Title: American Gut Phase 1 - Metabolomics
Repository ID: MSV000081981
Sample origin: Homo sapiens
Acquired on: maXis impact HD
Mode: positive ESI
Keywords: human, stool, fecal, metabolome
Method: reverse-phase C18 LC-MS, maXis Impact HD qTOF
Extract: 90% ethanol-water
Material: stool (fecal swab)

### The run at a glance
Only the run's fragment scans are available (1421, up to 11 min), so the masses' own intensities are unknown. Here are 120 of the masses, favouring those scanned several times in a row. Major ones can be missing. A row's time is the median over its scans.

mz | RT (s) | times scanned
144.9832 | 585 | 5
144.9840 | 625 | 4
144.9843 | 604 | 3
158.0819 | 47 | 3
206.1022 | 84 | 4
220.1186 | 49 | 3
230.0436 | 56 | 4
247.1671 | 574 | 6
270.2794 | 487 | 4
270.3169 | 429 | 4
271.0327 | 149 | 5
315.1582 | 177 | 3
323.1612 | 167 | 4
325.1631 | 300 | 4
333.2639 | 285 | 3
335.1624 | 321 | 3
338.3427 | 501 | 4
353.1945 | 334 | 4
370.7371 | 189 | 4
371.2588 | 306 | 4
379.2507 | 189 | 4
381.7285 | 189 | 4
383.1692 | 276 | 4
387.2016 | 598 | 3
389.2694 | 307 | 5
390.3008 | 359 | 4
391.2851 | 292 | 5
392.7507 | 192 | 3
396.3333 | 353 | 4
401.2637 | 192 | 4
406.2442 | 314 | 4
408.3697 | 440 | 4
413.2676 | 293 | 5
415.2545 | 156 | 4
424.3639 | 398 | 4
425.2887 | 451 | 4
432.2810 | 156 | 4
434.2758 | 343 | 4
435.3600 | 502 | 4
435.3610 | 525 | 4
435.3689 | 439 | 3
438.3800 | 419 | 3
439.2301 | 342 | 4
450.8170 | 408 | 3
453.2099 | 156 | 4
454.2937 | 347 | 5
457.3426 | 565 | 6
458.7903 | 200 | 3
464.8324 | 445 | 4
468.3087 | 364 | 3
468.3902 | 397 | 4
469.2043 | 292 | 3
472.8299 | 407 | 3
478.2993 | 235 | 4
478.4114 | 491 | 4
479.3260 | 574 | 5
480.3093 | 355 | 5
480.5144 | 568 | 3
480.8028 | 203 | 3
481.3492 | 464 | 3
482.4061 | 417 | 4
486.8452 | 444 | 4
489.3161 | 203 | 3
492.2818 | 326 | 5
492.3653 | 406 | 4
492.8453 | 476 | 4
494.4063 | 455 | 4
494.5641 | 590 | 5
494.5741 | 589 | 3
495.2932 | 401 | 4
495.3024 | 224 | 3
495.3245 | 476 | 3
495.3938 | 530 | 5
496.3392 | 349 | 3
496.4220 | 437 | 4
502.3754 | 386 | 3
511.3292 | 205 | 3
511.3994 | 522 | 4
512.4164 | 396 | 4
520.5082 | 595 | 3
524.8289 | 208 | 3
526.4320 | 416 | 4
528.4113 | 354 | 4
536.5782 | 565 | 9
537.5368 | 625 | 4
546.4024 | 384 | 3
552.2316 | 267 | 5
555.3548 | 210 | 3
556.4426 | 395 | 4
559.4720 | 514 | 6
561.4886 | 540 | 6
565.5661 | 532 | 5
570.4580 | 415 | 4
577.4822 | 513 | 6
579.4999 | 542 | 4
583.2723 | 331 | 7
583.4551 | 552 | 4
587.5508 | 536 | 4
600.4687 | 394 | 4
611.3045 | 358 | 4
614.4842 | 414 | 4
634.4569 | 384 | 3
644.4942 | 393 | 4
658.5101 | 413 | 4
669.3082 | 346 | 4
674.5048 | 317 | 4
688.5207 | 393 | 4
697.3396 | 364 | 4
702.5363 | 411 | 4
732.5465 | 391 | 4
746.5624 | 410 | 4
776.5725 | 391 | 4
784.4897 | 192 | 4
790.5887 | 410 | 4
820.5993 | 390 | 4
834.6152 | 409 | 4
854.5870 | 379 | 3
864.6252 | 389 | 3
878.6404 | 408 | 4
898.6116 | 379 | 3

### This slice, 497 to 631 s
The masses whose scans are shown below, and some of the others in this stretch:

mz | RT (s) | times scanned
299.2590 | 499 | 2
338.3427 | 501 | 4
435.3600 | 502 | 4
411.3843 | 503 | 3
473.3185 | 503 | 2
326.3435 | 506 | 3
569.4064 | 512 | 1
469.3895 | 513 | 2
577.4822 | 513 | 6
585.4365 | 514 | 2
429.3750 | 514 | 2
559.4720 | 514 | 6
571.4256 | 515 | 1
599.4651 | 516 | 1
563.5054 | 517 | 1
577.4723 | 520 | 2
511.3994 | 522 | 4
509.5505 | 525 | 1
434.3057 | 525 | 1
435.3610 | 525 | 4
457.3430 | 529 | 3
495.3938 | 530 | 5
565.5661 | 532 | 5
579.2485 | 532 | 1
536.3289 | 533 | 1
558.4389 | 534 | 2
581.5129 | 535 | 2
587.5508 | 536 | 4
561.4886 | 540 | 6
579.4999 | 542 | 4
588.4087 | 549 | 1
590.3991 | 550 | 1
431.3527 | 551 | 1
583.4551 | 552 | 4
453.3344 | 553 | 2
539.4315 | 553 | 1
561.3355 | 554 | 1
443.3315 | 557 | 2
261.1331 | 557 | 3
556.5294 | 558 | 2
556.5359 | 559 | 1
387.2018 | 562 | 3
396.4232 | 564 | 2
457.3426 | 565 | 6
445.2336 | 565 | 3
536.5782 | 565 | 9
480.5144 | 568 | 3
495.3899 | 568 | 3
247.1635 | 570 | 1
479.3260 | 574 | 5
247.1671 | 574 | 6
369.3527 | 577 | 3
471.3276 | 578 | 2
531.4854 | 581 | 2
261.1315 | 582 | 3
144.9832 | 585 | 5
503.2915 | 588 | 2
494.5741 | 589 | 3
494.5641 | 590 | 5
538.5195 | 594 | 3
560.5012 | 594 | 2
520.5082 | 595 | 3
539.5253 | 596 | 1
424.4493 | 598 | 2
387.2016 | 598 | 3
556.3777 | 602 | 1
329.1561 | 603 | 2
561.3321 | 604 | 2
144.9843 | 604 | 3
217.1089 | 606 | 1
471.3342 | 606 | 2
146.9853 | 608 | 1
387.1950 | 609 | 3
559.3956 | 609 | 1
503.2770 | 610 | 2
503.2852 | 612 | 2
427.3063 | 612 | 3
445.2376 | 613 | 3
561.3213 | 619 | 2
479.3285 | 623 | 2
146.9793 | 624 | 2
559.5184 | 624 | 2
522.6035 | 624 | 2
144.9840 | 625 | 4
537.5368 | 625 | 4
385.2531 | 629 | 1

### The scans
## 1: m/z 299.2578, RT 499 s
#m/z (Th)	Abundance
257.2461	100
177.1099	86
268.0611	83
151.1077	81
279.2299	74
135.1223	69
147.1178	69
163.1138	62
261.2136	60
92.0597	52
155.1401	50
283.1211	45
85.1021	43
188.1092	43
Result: Ion formula C18H35O3+; adduct and structure open.

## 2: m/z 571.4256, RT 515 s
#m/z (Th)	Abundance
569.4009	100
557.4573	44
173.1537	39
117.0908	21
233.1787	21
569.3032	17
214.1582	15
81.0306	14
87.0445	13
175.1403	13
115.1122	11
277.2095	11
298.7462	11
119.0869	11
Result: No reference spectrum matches. No formula scored well. Fragments with one fitting formula: 173.1537 C10H21O2+, 115.1122 C7H15O+, 87.0445 C4H7O2+.

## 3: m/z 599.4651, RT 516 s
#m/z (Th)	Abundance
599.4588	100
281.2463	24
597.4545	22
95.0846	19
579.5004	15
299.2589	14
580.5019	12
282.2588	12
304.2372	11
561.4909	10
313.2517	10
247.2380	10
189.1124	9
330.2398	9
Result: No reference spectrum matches. No formula scored well. Fragments with one fitting formula: 95.0846 C7H11+.

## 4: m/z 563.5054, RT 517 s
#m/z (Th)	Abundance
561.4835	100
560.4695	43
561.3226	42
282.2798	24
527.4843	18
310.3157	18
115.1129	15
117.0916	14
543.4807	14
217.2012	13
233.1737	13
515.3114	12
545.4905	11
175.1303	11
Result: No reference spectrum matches. No formula scored well. Precursor loses 2 H2O to 527.4843. Fragments with one fitting formula: 117.0916 C6H13O2+.

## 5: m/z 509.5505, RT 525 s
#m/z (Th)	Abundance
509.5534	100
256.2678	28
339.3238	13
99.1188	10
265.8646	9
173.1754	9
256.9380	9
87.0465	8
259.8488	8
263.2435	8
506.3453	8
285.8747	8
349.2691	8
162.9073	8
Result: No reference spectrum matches. No formula scored well. Fragments with one fitting formula: 173.1754 C8H21N4+.

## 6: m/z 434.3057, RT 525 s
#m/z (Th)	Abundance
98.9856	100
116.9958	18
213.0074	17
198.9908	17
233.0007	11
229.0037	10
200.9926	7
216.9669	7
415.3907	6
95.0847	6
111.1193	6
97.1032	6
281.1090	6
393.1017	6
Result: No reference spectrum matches. No formula scored well. Fragments with one fitting formula: 95.0847 C7H11+.

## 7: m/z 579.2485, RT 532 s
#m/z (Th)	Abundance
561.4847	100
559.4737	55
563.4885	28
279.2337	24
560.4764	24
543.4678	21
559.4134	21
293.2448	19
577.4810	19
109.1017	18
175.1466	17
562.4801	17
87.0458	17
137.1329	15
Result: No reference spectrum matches. No formula scored well. Fragments with one fitting formula: 137.1329 C10H17+, 109.1017 C8H13+.

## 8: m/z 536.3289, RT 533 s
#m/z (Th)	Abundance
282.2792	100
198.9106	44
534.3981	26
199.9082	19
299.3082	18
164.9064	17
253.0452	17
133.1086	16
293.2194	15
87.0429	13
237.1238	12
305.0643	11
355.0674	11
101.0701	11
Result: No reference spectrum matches. No formula scored well. Fragments with one fitting formula: 101.0701 C4H9N2O+.

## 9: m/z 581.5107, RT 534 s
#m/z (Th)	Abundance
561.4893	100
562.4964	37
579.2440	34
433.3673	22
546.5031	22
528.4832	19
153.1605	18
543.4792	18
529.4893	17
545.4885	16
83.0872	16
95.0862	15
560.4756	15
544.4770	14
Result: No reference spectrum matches. No formula scored well. Precursor loses 2 H2O to 545.4885. Fragments with one fitting formula: 95.0862 C7H11+.

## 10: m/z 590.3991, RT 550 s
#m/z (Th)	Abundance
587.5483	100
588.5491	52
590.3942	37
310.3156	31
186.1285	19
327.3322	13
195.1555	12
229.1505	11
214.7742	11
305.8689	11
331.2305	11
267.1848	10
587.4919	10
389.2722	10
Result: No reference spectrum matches. No formula scored well.

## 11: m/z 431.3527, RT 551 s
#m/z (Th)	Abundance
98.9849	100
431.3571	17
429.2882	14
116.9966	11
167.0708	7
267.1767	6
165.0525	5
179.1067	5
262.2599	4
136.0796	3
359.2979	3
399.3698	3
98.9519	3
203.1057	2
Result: Tentative composition C28H47O3+. A better scan would help confirm this. Some main peaks are unassigned, so the spectrum may be mixed.

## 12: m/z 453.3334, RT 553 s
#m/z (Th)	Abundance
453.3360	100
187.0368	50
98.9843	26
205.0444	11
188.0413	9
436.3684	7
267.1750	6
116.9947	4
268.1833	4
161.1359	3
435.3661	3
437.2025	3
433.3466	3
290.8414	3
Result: Tentative composition C30H45O3+. A better scan would help confirm this.

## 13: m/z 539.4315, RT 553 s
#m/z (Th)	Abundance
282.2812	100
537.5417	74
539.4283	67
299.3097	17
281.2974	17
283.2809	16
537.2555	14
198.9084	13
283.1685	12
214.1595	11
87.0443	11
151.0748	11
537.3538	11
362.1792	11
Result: Tentative composition C32H59O6+. This spectrum alone may not be enough to confirm it. Some main peaks are unassigned, so the spectrum may be mixed.

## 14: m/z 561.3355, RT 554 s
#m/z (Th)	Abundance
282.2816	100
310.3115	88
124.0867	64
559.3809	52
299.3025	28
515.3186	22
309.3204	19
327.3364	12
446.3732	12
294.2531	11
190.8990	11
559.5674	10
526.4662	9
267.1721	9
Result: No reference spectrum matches. No formula scored well.

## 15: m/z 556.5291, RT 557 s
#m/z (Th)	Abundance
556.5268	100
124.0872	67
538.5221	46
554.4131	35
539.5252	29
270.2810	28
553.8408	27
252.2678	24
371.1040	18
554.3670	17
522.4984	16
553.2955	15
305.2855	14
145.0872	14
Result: Tentative composition C34H70NO4+.

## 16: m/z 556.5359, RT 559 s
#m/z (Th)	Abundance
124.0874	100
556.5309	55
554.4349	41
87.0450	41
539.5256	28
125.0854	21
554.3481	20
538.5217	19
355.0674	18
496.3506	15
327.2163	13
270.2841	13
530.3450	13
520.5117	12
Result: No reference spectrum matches. No formula scored well. Precursor loses 2 H2O to 520.5117.

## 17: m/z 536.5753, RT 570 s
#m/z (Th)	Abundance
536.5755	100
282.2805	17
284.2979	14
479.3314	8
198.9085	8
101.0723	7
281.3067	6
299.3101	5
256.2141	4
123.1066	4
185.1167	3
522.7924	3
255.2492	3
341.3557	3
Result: Tentative composition C36H74NO+. A better scan would help confirm this.

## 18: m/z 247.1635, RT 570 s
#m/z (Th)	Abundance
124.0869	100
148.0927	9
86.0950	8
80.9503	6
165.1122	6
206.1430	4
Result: Tentative composition C12H19N6+.
Peak assignments:
124.0869: C6H10N3+
165.1122: C8H13N4+ (C4H6N2 lost)

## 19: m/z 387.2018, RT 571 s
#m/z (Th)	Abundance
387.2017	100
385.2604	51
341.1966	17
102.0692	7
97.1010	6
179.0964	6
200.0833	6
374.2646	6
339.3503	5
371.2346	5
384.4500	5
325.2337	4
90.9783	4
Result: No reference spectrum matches. No formula scored well. Precursor loses CH2O2 to 341.1966. Fragments with one fitting formula: 97.1010 C7H13+.

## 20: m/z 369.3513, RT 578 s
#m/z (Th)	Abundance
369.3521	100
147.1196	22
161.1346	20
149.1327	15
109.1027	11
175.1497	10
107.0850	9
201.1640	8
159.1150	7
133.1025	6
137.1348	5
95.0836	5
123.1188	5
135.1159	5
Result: Ion formula C27H45+; adduct and structure open.

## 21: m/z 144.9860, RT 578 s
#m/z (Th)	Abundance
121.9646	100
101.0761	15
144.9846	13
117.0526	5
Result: Reads as inorganic or metal-containing ion. A better scan would help confirm this.

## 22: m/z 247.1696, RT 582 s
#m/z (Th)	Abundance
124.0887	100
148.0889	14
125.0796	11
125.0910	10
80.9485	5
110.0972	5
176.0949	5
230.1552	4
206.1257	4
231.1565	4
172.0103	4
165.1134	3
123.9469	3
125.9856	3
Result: Ion formula C16H23O2+; adduct and structure open. A better scan would help confirm this.
Peak assignments:
148.0889: C10H12O+•

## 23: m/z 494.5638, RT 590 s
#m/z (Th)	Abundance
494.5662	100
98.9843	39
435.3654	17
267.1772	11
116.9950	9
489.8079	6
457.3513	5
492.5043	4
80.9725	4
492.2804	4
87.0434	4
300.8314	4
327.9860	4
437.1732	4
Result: Tentative composition C34H72N+. A better scan would help confirm this.

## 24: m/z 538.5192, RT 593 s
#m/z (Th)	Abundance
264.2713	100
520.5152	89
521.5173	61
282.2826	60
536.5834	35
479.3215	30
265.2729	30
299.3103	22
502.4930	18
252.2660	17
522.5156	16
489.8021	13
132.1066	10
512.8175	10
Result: Ion formula C34H68NO3+; adduct and structure open. A better scan would help confirm this. Some main peaks are unassigned, so the spectrum may be mixed.

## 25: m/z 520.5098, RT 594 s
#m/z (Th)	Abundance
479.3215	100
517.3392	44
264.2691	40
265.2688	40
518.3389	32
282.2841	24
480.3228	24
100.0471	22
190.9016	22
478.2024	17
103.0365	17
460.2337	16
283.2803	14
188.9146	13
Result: Tentative composition C34H66NO2+. Some main peaks are unassigned, so the spectrum may be mixed.

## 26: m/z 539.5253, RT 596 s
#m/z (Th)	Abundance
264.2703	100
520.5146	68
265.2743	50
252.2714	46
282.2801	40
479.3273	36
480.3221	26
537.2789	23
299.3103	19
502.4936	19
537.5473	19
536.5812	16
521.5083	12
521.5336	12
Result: Tentative composition C34H68NO3+. The selected precursor is its M+1 isotope peak.

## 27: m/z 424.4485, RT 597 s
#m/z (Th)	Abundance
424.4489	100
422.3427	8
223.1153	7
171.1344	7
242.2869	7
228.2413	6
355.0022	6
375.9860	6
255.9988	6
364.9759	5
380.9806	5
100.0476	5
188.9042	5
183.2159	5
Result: Tentative composition C28H58NO+. A better scan would help confirm this.

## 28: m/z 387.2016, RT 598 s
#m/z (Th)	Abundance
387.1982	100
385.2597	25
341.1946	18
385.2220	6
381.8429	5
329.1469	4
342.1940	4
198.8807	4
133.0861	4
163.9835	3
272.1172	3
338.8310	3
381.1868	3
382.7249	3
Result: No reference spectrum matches. No formula scored well. Precursor loses CH2O2 to 341.1946.

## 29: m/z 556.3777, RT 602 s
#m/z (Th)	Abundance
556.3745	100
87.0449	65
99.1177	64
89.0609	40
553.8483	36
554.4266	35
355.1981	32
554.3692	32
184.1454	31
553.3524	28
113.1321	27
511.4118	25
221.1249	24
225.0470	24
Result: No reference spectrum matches. No formula scored well. Fragments with one fitting formula: 113.1321 C8H17+.

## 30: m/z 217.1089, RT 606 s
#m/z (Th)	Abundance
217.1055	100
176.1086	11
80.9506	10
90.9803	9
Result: Reads as inorganic or metal-containing ion. A better scan would help confirm this.

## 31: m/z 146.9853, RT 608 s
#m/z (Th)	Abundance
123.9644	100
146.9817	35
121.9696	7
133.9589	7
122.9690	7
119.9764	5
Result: Reads as inorganic or metal-containing ion.

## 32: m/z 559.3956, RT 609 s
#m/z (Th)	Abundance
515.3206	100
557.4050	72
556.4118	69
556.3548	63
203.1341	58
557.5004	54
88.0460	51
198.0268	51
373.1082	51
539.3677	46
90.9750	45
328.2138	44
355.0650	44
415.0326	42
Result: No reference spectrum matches. No formula scored well.

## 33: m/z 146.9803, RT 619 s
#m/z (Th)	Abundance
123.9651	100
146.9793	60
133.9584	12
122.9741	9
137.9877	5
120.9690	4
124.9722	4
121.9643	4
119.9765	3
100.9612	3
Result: Reads as inorganic or metal-containing ion.

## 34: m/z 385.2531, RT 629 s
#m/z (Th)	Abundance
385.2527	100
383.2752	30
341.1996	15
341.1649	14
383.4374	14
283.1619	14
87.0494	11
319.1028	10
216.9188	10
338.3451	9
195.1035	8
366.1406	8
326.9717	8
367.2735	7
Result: Tentative composition C20H37N2O3S+. A better scan would help confirm this.

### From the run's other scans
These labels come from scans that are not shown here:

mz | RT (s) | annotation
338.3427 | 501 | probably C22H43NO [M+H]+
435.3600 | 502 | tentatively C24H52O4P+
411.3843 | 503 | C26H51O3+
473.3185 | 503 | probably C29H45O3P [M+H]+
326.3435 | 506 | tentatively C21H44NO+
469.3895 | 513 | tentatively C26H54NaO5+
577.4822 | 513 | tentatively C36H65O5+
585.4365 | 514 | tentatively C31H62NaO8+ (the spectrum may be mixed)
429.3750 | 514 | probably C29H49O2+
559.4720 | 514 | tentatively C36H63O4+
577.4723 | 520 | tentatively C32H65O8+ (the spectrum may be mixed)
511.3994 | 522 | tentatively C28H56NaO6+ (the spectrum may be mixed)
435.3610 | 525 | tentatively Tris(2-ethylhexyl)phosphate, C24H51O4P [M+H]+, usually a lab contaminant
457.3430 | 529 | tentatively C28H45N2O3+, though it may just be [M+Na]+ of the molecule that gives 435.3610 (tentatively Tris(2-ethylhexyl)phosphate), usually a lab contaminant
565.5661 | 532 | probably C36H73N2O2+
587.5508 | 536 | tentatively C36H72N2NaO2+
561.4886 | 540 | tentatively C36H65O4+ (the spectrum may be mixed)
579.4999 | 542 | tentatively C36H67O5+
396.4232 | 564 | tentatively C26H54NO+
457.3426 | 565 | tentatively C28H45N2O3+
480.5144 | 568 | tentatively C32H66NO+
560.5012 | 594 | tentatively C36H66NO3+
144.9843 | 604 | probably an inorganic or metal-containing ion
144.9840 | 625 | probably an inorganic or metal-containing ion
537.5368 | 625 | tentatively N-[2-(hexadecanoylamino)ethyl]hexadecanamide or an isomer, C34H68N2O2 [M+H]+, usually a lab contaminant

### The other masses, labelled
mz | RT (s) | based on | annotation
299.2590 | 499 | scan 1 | probably C18H35O3+
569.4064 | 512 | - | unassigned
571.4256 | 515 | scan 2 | unassigned
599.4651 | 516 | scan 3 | unassigned
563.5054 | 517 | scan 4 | unassigned
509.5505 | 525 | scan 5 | unassigned
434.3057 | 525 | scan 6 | unassigned
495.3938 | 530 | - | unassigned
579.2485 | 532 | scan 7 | unassigned
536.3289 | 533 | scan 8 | unassigned
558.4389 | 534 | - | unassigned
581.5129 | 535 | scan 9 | unassigned
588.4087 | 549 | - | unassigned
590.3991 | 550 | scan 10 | unassigned
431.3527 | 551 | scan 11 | tentatively C28H47O3+ (the spectrum may be mixed)
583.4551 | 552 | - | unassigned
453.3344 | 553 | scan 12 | tentatively C30H45O3+
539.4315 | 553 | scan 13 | tentatively C32H59O6+ (the spectrum may be mixed)
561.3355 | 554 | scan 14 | unassigned
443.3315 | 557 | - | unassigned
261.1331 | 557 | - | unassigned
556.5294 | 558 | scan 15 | tentatively C34H70NO4+
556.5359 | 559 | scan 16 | unassigned
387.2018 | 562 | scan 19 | unassigned
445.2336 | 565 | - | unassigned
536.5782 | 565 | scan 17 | tentatively C36H74NO+
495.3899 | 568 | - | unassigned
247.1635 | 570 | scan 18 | tentatively C12H19N6+
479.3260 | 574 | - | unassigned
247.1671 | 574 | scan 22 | probably C16H23O2+
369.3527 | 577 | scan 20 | probably C27H45+
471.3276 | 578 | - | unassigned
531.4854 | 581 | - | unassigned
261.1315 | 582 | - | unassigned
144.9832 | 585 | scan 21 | probably an inorganic or metal-containing ion
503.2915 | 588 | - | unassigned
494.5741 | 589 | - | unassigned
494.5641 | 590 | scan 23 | tentatively C34H72N+
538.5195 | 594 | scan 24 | probably C34H68NO3+ (the spectrum may be mixed)
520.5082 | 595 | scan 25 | tentatively C34H66NO2+ (the spectrum may be mixed)
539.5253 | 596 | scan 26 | perhaps an isotope peak of C34H68NO3+
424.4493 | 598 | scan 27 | tentatively C28H58NO+
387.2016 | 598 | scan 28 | unassigned
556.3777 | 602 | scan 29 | unassigned
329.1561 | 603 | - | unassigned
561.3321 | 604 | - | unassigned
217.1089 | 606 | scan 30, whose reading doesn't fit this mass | unassigned
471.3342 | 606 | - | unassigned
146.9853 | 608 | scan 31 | probably an inorganic or metal-containing ion
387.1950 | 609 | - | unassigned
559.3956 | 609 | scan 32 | unassigned
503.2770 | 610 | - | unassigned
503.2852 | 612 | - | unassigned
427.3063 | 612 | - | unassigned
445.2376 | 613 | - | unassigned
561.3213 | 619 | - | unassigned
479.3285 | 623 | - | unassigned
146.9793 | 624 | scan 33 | probably an inorganic or metal-containing ion
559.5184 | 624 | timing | probably [M+Na]+ of the molecule that gives 537.5368 (tentatively N-[2-(hexadecanoylamino)ethyl]hexadecanamide or an isomer), usually a lab contaminant
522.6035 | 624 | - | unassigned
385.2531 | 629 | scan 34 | tentatively C20H37N2O3S+

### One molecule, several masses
- At 625 s, 2 masses probably come from one molecule, tentatively N-[2-(hexadecanoylamino)ethyl]hexadecanamide or an isomer (C34H68N2O2), usually a lab contaminant: 537.5368 [M+H]+ and 559.5184 [M+Na]+.